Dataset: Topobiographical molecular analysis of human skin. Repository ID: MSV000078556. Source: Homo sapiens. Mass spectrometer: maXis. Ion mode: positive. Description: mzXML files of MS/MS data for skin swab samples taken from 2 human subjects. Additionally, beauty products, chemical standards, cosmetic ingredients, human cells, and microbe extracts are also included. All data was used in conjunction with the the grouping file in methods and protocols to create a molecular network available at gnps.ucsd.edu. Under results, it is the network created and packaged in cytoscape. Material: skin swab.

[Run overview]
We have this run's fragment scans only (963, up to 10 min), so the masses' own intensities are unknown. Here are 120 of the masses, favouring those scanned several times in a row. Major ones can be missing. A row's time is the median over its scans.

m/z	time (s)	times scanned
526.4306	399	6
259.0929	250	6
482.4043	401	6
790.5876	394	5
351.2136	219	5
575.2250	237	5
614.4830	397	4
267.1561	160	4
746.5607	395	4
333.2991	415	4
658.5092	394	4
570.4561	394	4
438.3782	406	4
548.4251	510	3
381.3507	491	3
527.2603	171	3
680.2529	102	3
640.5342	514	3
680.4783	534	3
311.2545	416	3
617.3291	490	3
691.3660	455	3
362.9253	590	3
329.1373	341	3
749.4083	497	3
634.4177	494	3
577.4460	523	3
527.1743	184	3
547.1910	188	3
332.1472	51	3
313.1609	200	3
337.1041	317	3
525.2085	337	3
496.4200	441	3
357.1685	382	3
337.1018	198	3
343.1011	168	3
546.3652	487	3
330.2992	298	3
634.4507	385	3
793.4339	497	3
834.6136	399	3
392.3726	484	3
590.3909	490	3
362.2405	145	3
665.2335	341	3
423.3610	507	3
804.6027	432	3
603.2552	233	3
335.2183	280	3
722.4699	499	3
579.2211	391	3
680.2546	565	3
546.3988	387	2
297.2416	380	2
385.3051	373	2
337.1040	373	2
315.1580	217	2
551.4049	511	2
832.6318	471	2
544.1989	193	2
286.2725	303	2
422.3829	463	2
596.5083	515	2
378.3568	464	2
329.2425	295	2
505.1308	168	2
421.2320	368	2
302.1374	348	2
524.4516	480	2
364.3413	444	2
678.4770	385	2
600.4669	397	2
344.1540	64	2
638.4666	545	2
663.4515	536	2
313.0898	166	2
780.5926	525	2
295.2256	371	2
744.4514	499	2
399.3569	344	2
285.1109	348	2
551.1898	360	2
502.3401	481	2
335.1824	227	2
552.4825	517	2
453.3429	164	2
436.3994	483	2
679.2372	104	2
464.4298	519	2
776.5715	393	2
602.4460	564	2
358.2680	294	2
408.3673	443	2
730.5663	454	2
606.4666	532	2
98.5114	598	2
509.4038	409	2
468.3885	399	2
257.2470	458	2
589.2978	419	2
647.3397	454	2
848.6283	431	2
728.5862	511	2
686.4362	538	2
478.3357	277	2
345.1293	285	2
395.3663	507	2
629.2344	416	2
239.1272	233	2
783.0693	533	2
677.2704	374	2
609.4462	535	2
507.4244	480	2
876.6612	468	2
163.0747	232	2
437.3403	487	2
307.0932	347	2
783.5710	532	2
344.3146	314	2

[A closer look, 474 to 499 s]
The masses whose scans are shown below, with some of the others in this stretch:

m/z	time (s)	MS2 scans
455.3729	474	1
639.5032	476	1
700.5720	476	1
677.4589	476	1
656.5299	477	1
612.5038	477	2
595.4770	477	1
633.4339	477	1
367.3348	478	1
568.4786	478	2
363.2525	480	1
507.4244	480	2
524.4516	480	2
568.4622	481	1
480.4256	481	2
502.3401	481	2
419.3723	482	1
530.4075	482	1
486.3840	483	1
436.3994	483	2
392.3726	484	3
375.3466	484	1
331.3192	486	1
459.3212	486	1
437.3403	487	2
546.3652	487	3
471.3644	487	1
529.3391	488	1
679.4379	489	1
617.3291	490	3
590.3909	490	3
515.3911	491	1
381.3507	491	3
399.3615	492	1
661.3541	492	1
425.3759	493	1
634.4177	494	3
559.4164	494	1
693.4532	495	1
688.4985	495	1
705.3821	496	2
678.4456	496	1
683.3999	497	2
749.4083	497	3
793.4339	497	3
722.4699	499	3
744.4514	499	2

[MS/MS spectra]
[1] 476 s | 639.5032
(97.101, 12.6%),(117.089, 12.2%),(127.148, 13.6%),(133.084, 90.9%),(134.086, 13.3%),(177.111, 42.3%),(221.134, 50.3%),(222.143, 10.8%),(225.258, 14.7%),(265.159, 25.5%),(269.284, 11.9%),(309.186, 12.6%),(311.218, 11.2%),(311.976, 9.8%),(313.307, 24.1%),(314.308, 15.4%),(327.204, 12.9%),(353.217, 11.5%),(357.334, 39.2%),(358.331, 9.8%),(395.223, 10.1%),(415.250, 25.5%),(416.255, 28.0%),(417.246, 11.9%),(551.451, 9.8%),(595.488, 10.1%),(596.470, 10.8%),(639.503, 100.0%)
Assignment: Ion C34H71O10+, likely [M+H]+ of C34H70O10; structure open. Confidence 0.75.
Chance of each structure for C34H70O10 [M+H]+: CCCCCCCCCCCCCCCCOCCOCCOCCOCCOCCOCCOCCOCCOCCO 31%; CC(C)(C)OCCCCCCCCCCCCCCOCCOCCOCCOCCOCCOCCOCCOCCO 9%; not listed 60%
Fragment ions: 639.503 C34H71O10+ (precursor); 551.451 C30H63O8+ loss of C4H8O2; 415.250 C18H39O10+; 357.334 C22H45O3+; 353.217 C16H33O8+; 313.307 C20H41O2+; 311.218 C18H31O4+; 269.284 C18H37O+; 265.159 C19H21O+; 225.258 C16H33+; 127.148 C9H19+; 117.089 C6H13O2+; 97.101 C7H13+

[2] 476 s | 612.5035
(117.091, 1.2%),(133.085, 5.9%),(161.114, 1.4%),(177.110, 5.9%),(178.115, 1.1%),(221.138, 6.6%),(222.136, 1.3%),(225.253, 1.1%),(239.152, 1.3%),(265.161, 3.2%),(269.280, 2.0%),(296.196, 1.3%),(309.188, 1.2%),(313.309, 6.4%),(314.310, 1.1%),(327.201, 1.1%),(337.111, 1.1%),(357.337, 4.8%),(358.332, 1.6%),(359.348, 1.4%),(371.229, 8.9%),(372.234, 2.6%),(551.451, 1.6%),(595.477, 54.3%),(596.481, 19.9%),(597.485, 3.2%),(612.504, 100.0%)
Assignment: Tentatively CCCCCCCCCCCCCCCCOCCOCCOCCOCCOCCOCCOCCOCCO or a related isomer (C32H66O9, [M+NH4]+). Confidence 0.56. Likely class: Organooxygen compounds.
Fragment ions: 612.504 C32H70NO9+ (precursor); 595.477 C32H67O9+ loss of NH3; 371.229 C16H35O9+; 313.309 C20H41O2+; 265.161 C12H25O6+

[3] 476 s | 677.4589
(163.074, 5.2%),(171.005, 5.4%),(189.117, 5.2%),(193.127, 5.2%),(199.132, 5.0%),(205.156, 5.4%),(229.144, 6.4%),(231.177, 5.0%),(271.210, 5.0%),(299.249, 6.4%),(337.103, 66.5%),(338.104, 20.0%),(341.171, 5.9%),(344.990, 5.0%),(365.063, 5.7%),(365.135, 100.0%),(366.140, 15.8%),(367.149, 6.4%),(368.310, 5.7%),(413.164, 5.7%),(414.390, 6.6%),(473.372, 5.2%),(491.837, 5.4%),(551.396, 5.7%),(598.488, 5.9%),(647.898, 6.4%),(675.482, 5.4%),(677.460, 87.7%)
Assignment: Appears at about the same time as scan 1, and together they fit one molecule, C34H70O10, as [M+H]+ there and [M+K]+ here. The ion is then C34H70KO10+.
Fragment ions: 677.460 C34H70KO10+ (precursor); 229.144 C12H21O4+; 205.156 C14H21O+; 199.132 C11H19O3+; 163.074 C10H11O2+

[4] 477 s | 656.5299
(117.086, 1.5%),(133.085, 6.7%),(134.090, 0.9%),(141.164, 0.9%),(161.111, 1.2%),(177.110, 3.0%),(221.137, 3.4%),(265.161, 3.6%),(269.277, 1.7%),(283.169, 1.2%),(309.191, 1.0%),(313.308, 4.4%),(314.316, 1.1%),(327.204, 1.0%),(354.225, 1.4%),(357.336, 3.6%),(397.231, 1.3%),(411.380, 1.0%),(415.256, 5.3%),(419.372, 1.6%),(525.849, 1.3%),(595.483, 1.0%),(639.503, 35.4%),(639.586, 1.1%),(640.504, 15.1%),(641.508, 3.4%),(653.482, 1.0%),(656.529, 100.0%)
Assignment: Elutes with scan 1, and together they fit one molecule, C34H70O10, as [M+H]+ there and [M+NH4]+ here. So this ion is probably C34H74NO10+.
Chance of each structure for C34H70O10 [M+NH4]+: CCCCCCCCCCCCCCCCOCCOCCOCCOCCOCCOCCOCCOCCOCCO 51%; not listed 49%
Fragment ions: 656.529 C34H74NO10+ (precursor); 639.503 C34H71O10+ loss of NH3; 419.372 C24H51O5+; 415.256 C18H39O10+; 357.336 C22H45O3+; 313.308 C20H41O2+; 265.161 C12H25O6+

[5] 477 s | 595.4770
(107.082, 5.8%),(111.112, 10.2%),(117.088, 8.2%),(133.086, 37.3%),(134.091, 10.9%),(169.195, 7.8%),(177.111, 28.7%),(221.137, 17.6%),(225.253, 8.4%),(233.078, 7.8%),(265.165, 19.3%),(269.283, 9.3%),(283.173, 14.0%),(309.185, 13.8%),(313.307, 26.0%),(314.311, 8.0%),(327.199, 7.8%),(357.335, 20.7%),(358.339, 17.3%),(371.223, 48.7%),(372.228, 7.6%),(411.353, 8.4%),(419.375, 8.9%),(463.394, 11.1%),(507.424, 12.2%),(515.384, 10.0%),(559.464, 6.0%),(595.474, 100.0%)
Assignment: Comes out with scan 2, and together they fit one molecule, C32H66O9, as [M+NH4]+ there and [M+H]+ here. That would make the ion C32H67O9+.
Chance of each structure for C32H66O9 [M+H]+: CCCCCCCCCCCCCCCCOCCOCCOCCOCCOCCOCCOCCOCCO 44%; CCCCCCCCCCCCCCCCC(O)COCCOCCOCCOCCOCCOCCOCCO 8%; CC(C)(C)OCCCCCCCCCCCCCCOCCOCCOCCOCCOCCOCCOCCO 4%; not listed 44%
Fragment ions: 595.474 C32H67O9+ (precursor); 507.424 C28H59O7+ loss of C4H8O2; 463.394 C26H55O6+; 419.375 C24H51O5+; 371.223 C16H35O9+; 357.335 C22H45O3+; 327.199 C14H31O8+; 313.307 C20H41O2+; 283.173 C12H27O7+; 269.283 C18H37O+; 265.165 C12H25O6+; 169.195 C12H25+

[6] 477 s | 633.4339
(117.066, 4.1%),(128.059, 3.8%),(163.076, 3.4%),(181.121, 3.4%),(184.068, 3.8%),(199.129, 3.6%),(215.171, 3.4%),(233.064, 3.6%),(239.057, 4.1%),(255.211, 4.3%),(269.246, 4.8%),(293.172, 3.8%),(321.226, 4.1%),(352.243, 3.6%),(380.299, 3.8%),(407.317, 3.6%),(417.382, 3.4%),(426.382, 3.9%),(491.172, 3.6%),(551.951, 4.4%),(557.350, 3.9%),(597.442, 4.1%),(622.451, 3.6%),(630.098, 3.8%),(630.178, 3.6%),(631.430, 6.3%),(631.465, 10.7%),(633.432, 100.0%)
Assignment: Comes out with scan 2, and together they fit one molecule, C32H66O9, as [M+NH4]+ there and [M+K]+ here. The ion is then C32H66KO9+.

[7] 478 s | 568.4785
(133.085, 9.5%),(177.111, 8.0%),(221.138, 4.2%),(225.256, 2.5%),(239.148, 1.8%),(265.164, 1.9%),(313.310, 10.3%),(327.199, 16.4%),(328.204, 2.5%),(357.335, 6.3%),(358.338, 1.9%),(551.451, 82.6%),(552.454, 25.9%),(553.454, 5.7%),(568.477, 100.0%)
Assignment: Tentatively CCCCCCCCCCCCCCCCOCCOCCOCCOCCOCCOCCOCCO or a related isomer (C30H62O8, [M+NH4]+). Confidence 0.52. Likely class: Organooxygen compounds.
Fragment ions: 568.477 C30H66NO8+ (precursor); 551.451 C30H63O8+ loss of NH3; 327.199 C14H31O8+

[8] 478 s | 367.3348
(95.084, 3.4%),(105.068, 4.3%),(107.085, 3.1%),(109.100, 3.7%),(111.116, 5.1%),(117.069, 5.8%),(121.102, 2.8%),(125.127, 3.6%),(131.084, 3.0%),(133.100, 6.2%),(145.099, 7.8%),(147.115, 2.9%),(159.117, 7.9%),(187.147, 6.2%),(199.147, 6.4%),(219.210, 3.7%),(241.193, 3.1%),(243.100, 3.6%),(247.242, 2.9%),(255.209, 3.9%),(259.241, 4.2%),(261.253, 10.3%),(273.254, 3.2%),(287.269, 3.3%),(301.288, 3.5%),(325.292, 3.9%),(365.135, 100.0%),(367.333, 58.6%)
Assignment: Ion formula probably C27H43+. A better scan would help confirm this.

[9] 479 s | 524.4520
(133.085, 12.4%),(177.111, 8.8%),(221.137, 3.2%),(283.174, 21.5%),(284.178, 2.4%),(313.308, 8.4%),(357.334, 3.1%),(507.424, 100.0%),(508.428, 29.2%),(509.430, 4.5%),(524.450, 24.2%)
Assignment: Tentatively CCCCCCCCCCCCCCCCOCCOCCOCCOCCOCCOCCO or a related isomer (C28H58O7, [M+NH4]+). Confidence 0.53. Likely class: Organooxygen compounds.
Fragment ions: 524.450 C28H62NO7+ (precursor); 507.424 C28H59O7+ loss of NH3; 283.174 C12H27O7+

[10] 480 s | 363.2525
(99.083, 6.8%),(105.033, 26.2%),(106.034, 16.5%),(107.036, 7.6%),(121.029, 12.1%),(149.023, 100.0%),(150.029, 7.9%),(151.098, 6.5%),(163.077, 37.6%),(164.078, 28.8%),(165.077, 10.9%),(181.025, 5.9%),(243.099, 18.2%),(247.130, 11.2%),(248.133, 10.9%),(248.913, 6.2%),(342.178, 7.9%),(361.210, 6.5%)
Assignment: Ion C22H35O4+, likely [M+H]+ of C22H34O4; structure open. Confidence 0.97. Likely class: Benzene and substituted derivatives.
Chance of each structure for C22H34O4 [M+H]+: diheptyl benzene-1,4-dicarboxylate, CCCCCCCOC(=O)c1ccc(C(=O)OCCCCCCC)cc1 9%; bis(5-methylhexyl) benzene-1,4-dicarboxylate, CC(C)CCCCOC(=O)c1ccc(C(=O)OCCCCC(C)C)cc1 5%; Diheptyl phthalate, CCCCCCCOC(=O)c1ccccc1C(=O)OCCCCCCC 5%; bis(2,4-dimethylpentan-3-yl) benzene-1,4-dicarboxylate, CC(C)C(OC(=O)c1ccc(C(=O)OC(C(C)C)C(C)C)cc1)C(C)C 5%; bis(2-methylhexyl) benzene-1,4-dicarboxylate, CCCCC(C)COC(=O)c1ccc(C(=O)OCC(C)CCCC)cc1 3%; not listed 73%
Fragment ions: 247.130 C15H19O3+; 149.023 C8H5O3+; 121.029 C7H5O2+; 105.033 C7H5O+

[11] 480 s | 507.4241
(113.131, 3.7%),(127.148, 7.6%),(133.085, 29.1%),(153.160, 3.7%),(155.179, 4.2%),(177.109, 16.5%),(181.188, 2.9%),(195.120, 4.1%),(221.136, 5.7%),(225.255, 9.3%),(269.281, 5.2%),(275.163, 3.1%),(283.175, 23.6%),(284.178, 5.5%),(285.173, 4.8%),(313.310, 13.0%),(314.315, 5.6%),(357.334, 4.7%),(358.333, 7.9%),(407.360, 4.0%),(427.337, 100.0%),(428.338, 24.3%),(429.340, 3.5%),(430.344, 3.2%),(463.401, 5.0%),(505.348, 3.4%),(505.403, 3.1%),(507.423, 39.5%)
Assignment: Comes out with scan 9, and together they fit one molecule, C28H58O7, as [M+NH4]+ there and [M+H]+ here. That would make the ion C28H59O7+.
Chance of each structure for C28H58O7 [M+H]+: CCCCCCCCCCCCCCCCOCCOCCOCCOCCOCCOCCO 37%; not listed 63%
Fragment ions: 507.423 C28H59O7+ (precursor); 463.401 C26H55O6+ loss of C2H4O; 427.337 C25H47O5+; 357.334 C22H45O3+; 313.310 C20H41O2+; 283.175 C12H27O7+; 269.281 C18H37O+; 225.255 C16H33+; 195.120 C8H19O5+; 155.179 C11H23+; 127.148 C9H19+

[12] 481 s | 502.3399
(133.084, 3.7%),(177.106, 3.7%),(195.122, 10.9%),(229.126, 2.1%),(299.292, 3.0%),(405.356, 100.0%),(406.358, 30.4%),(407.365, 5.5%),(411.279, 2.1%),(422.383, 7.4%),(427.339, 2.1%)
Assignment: Tentatively CCCCCCCCCCCCCCCOCCOCCOCCOCCOS(=O)(=O)O or a related isomer (C23H48O8S, [M+NH4]+). Confidence 0.53.
Fragment ions: 405.356 C23H49O5+ loss of H3NO3S; 195.122 C8H19O5+

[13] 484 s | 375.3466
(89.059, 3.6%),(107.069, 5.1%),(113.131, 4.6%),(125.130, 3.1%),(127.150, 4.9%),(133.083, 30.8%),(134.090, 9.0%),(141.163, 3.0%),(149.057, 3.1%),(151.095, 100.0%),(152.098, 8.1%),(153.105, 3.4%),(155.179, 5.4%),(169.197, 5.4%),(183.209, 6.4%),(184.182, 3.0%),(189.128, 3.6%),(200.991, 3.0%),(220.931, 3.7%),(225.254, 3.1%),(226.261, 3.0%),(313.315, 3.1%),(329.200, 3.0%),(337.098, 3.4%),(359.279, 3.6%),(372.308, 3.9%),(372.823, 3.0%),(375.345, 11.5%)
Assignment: Tentatively 2-[2-(2-hexadecoxyethoxy)ethoxy]ethanol, CCCCCCCCCCCCCCCCOCCOCCOCCO or a related isomer (C22H46O4, [M+H]+). Confidence 0.50. Likely class: Organooxygen compounds.
Fragment ions: 375.345 C22H47O4+ (precursor); 183.209 C13H27+; 155.179 C11H23+; 151.095 C6H15O4+; 113.131 C8H17+; 107.069 C4H11O3+

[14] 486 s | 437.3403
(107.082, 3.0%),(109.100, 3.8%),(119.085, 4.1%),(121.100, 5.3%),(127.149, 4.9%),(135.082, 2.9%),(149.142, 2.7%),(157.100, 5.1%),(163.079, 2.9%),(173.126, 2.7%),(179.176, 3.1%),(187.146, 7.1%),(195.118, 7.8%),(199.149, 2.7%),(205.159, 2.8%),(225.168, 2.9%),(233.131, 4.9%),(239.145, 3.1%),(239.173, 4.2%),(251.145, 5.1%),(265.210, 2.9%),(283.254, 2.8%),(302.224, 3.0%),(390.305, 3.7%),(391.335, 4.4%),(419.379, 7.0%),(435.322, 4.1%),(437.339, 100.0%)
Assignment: Ion formula probably C30H45O2+.

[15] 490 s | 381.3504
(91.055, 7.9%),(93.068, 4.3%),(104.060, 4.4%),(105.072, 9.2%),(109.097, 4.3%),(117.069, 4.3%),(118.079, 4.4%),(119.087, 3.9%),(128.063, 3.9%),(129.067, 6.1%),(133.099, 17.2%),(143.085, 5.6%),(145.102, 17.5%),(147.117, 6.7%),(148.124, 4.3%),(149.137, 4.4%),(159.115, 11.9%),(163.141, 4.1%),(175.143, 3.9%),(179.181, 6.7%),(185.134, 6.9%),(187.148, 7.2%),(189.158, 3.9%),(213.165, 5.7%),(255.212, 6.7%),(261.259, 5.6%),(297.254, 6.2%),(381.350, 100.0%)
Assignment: Ion formula probably C28H45+. Confidence 0.65.
Chance of each structure for C28H44 [M+H]+: C=C(CCC(C)C1CCC2C3CC=C4C=CCCC4(C)C3CCC12C)C(C)C 14%; CC(C)C(C)C=CC(C)C1CCC2C3=CCC4CC=CCC4(C)C3CCC21C 9%; CC(C)C(C)C=CC(C)C1CC=C2C3=CCC4CCCCC4(C)C3CCC21C 5%; CC(C)C(C)CCC(C)C1CCC2C3C=CC4=CC=CCC4(C)C3CCC12C 4%; not listed 68%
Fragment ions: 381.350 C28H45+ (precursor); 297.254 C22H33+ loss of C6H12; 261.259 C19H33+; 255.212 C19H27+; 213.165 C16H21+; 187.148 C14H19+; 159.115 C12H15+; 147.117 C11H15+; 145.102 C11H13+; 143.085 C11H11+; 133.099 C10H13+; 119.087 C9H11+; 117.069 C9H9+; 93.068 C7H9+; 91.055 C7H7+

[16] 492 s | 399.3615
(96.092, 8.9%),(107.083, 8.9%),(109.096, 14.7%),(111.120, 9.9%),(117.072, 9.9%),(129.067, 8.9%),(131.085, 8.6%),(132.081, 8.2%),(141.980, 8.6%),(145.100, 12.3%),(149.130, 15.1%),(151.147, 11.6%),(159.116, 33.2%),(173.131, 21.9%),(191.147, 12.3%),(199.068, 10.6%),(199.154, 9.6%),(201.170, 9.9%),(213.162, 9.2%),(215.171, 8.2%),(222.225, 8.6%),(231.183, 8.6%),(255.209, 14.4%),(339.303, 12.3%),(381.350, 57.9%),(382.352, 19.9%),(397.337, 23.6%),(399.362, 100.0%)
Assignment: Composition C28H47O+; not identified further.

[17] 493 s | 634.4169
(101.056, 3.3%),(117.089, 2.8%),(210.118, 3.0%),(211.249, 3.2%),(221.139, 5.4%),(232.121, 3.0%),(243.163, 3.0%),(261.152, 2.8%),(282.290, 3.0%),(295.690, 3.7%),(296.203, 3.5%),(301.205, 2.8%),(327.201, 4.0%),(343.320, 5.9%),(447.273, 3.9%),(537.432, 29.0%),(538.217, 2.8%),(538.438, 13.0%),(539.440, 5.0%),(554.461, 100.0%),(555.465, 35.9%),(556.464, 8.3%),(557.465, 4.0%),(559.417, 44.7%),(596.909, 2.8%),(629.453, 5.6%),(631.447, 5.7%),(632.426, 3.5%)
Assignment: Ion C29H64NO11S+, likely [M+NH4]+ of C29H60O11S; structure open.

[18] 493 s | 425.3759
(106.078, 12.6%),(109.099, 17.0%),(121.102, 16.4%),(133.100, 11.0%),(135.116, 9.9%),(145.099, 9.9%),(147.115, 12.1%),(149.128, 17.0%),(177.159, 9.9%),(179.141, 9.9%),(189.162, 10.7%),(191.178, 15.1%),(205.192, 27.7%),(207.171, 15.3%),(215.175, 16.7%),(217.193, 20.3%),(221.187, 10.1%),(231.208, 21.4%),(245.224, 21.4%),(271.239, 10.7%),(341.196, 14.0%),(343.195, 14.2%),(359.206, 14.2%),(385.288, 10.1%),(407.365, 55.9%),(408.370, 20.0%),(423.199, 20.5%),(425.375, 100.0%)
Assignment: Composition C30H49O+; not identified further. Confidence 0.98. Likely class: Prenol lipids.
Chance of each structure for C30H52O3 [M+H-2H2O]+: Protopanaxadiol, CC(C)=CCCC(C)(O)C1CCC2(C)C1C(O)CC1C3(C)CCC(O)C(C)(C)C3CCC12C 11%; not listed 89%
Fragment ions: 425.375 C30H49O+ (precursor); 407.365 C30H47+ loss of H2O; 271.239 C20H31+; 245.224 C18H29+; 231.208 C17H27+; 221.187 C15H25O+; 217.193 C16H25+; 205.192 C15H25+; 191.178 C14H23+; 189.162 C14H21+; 179.141 C12H19O+; 147.115 C11H15+; 145.099 C11H13+; 135.116 C10H15+; 133.100 C10H13+; 121.102 C9H13+; 109.099 C8H13+

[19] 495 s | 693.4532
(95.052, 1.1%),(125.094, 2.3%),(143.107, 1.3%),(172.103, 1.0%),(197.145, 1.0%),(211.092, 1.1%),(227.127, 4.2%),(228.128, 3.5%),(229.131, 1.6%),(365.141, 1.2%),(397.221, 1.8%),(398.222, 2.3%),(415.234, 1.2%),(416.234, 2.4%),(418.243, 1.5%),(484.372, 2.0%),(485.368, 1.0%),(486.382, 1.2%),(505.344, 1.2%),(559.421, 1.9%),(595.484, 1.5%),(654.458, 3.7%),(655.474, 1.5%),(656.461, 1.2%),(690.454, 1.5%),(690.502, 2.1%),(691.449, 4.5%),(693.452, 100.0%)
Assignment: Composition C37H66NaO10+; not identified further. This ion alone may not settle the call.

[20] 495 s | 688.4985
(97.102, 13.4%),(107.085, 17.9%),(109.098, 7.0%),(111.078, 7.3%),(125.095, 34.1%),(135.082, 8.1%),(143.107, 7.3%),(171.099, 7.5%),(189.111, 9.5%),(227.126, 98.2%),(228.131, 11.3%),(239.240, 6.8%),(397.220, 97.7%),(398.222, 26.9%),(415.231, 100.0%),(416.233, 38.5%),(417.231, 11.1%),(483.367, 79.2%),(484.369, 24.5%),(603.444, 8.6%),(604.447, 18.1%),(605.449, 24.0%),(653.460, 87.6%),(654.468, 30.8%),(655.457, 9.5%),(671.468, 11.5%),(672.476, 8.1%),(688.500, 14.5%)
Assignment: Composition C37H70NO10+; not identified further. Confidence 0.96. Likely class: Glycerolipids.
Fragment ions: 688.500 C37H70NO10+ (precursor); 671.468 C37H67O10+ loss of NH3; 653.460 C37H65O9+ loss of H2O + NH3; 604.447 C36H62NO6+; 603.444 C33H63O9+ loss of C4H7NO; 483.367 C28H51O6+; 415.231 C21H35O8+; 227.126 C12H19O4+; 189.111 C9H17O4+; 171.099 C9H15O3+; 143.107 C8H15O2+; 125.095 C8H13O+; 107.085 C8H11+; 97.102 C7H13+

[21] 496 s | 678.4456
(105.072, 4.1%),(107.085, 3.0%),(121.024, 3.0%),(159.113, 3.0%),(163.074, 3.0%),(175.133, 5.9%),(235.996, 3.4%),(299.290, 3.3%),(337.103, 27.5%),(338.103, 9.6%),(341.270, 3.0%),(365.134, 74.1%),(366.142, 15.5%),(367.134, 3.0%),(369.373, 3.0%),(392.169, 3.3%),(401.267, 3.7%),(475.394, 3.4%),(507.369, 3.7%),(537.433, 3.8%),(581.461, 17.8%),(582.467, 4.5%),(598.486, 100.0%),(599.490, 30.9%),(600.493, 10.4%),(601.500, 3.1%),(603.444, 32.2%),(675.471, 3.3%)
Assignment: Ion formula probably C31H68NO12S+. This ion alone may not settle the call.

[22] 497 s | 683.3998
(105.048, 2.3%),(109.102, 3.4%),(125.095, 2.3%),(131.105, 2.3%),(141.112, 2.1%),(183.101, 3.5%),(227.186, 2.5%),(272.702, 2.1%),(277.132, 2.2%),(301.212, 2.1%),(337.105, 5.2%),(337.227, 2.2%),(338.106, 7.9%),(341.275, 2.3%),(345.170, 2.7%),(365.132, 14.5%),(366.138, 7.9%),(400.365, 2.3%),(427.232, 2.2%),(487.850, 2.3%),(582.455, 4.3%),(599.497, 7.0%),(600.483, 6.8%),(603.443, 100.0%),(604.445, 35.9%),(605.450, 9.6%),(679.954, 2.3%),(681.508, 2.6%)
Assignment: Ion C31H64NaO12S+, likely [M+Na]+ of C31H64O12S; structure open. Confidence 0.86.
Chance of each structure for C31H64O12S [M+Na]+: CCCCCCCCCCCCCCCOCCOCCOCCOCCOCCOCCOCCOCCOS(=O)(=O)O (in silico) 19%; not listed 81%
Fragment ions: 603.443 C31H64NaO9+ loss of SO3

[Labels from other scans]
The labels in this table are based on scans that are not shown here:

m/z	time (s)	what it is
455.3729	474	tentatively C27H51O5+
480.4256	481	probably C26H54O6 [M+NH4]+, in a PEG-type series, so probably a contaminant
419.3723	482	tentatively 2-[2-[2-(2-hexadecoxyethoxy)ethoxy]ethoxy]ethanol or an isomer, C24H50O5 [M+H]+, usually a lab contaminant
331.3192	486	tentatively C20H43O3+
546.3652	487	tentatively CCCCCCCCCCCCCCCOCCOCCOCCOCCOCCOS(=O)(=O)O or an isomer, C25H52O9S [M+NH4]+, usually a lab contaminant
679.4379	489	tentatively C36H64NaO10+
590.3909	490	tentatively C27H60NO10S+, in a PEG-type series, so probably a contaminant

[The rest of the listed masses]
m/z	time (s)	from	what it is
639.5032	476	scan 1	probably C34H70O10 [M+H]+
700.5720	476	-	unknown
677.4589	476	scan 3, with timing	probably [M+K]+ of the molecule that gives 639.5032 (C34H70O10)
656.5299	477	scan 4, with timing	probably [M+NH4]+ of the molecule that gives 639.5032 (C34H70O10)
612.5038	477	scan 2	tentatively CCCCCCCCCCCCCCCCOCCOCCOCCOCCOCCOCCOCCOCCO or an isomer, C32H66O9 [M+NH4]+, usually a lab contaminant
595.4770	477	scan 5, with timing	probably [M+H]+ of the molecule that gives 612.5038 (tentatively CCCCCCCCCCCCCCCCOCCOCCOCCOCCOCCOCCOCCOCCO or an isomer), usually a lab contaminant
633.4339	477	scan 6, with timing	probably [M+K]+ of the molecule that gives 612.5038 (tentatively CCCCCCCCCCCCCCCCOCCOCCOCCOCCOCCOCCOCCOCCO or an isomer), usually a lab contaminant
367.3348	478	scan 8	tentatively C27H43+
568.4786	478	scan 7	tentatively CCCCCCCCCCCCCCCCOCCOCCOCCOCCOCCOCCOCCO or an isomer, C30H62O8 [M+NH4]+, usually a lab contaminant
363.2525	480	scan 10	probably C22H34O4 [M+H]+
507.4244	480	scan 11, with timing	probably [M+H]+ of the molecule that gives 524.4516 (tentatively CCCCCCCCCCCCCCCCOCCOCCOCCOCCOCCOCCO or an isomer), usually a lab contaminant
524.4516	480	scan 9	tentatively CCCCCCCCCCCCCCCCOCCOCCOCCOCCOCCOCCO or an isomer, C28H58O7 [M+NH4]+, usually a lab contaminant
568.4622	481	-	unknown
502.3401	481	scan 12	tentatively CCCCCCCCCCCCCCCOCCOCCOCCOCCOS(=O)(=O)O or an isomer, C23H48O8S [M+NH4]+, usually a lab contaminant
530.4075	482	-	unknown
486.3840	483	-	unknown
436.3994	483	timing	probably [M+NH4]+ of the molecule that gives 419.3723 (C24H50O5), usually a lab contaminant
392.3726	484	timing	probably [M+NH4]+ of the molecule that gives 375.3466 (tentatively 2-[2-(2-hexadecoxyethoxy)ethoxy]ethanol or an isomer), usually a lab contaminant
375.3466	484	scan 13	tentatively 2-[2-(2-hexadecoxyethoxy)ethoxy]ethanol or an isomer, C22H46O4 [M+H]+, usually a lab contaminant
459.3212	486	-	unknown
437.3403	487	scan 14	tentatively C30H45O2+
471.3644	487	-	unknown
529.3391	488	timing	probably [M+H]+ of the molecule that gives 546.3652 (tentatively CCCCCCCCCCCCCCCOCCOCCOCCOCCOCCOS(=O)(=O)O or an isomer), usually a lab contaminant
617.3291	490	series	likely an ethoxylated polymer, in a series with steps of C2H4O
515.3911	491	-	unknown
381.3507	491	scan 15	tentatively C28H45+
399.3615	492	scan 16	probably C28H47O+
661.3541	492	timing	probably [M+2Na-H]+ of the molecule that gives 634.4177 (C29H60O11S), in a PEG-type series, so probably a contaminant
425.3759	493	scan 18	C30H49O+
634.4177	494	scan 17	probably C29H60O11S [M+NH4]+, in a PEG-type series, so probably a contaminant
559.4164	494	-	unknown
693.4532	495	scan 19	probably C37H66NaO10+
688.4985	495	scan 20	C37H70NO10+
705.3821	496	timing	probably [M+2Na-H]+ of the molecule that gives 683.3999 (C31H64O12S)
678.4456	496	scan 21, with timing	probably [M+NH4]+ of the molecule that gives 683.3999 (C31H64O12S)
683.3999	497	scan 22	probably C31H64O12S [M+Na]+
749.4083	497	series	likely an ethoxylated polymer, in a series with steps of C2H4O
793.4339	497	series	likely an ethoxylated polymer, in a series with steps of C2H4O
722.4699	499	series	likely an ethoxylated polymer, in a series with steps of C2H4O
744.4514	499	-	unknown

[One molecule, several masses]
- At 476 s, 3 masses probably come from one molecule, C34H70O10: 639.5032 [M+H]+, 656.5299 [M+NH4]+ and 677.4589 [M+K]+.
- At 477 s, 3 masses probably come from one molecule, tentatively CCCCCCCCCCCCCCCCOCCOCCOCCOCCOCCOCCOCCOCCO or an isomer (C32H66O9), usually a lab contaminant: 612.5038 [M+NH4]+, 595.4770 [M+H]+ and 633.4339 [M+K]+.
- At 480 s, 2 masses probably come from one molecule, tentatively CCCCCCCCCCCCCCCCOCCOCCOCCOCCOCCOCCO or an isomer (C28H58O7), usually a lab contaminant: 524.4516 [M+NH4]+ and 507.4244 [M+H]+.
- At 482 s, 2 masses probably come from one molecule, tentatively 2-[2-[2-(2-hexadecoxyethoxy)ethoxy]ethoxy]ethanol or an isomer (C24H50O5), usually a lab contaminant: 419.3723 [M+H]+ and 436.3994 [M+NH4]+.
- At 484 s, 2 masses probably come from one molecule, tentatively 2-[2-(2-hexadecoxyethoxy)ethoxy]ethanol or an isomer (C22H46O4), usually a lab contaminant: 375.3466 [M+H]+ and 392.3726 [M+NH4]+.
- At 487 s, 2 masses probably come from one molecule, tentatively CCCCCCCCCCCCCCCOCCOCCOCCOCCOCCOS(=O)(=O)O or an isomer (C25H52O9S), usually a lab contaminant: 546.3652 [M+NH4]+ and 529.3391 [M+H]+.
- At 494 s, 2 masses probably come from one molecule, C29H60O11S, in a PEG-type series, so probably a contaminant: 634.4177 [M+NH4]+ and 661.3541 [M+2Na-H]+.
- At 497 s, 3 masses probably come from one molecule, C31H64O12S: 683.3999 [M+Na]+, 678.4456 [M+NH4]+ and 705.3821 [M+2Na-H]+.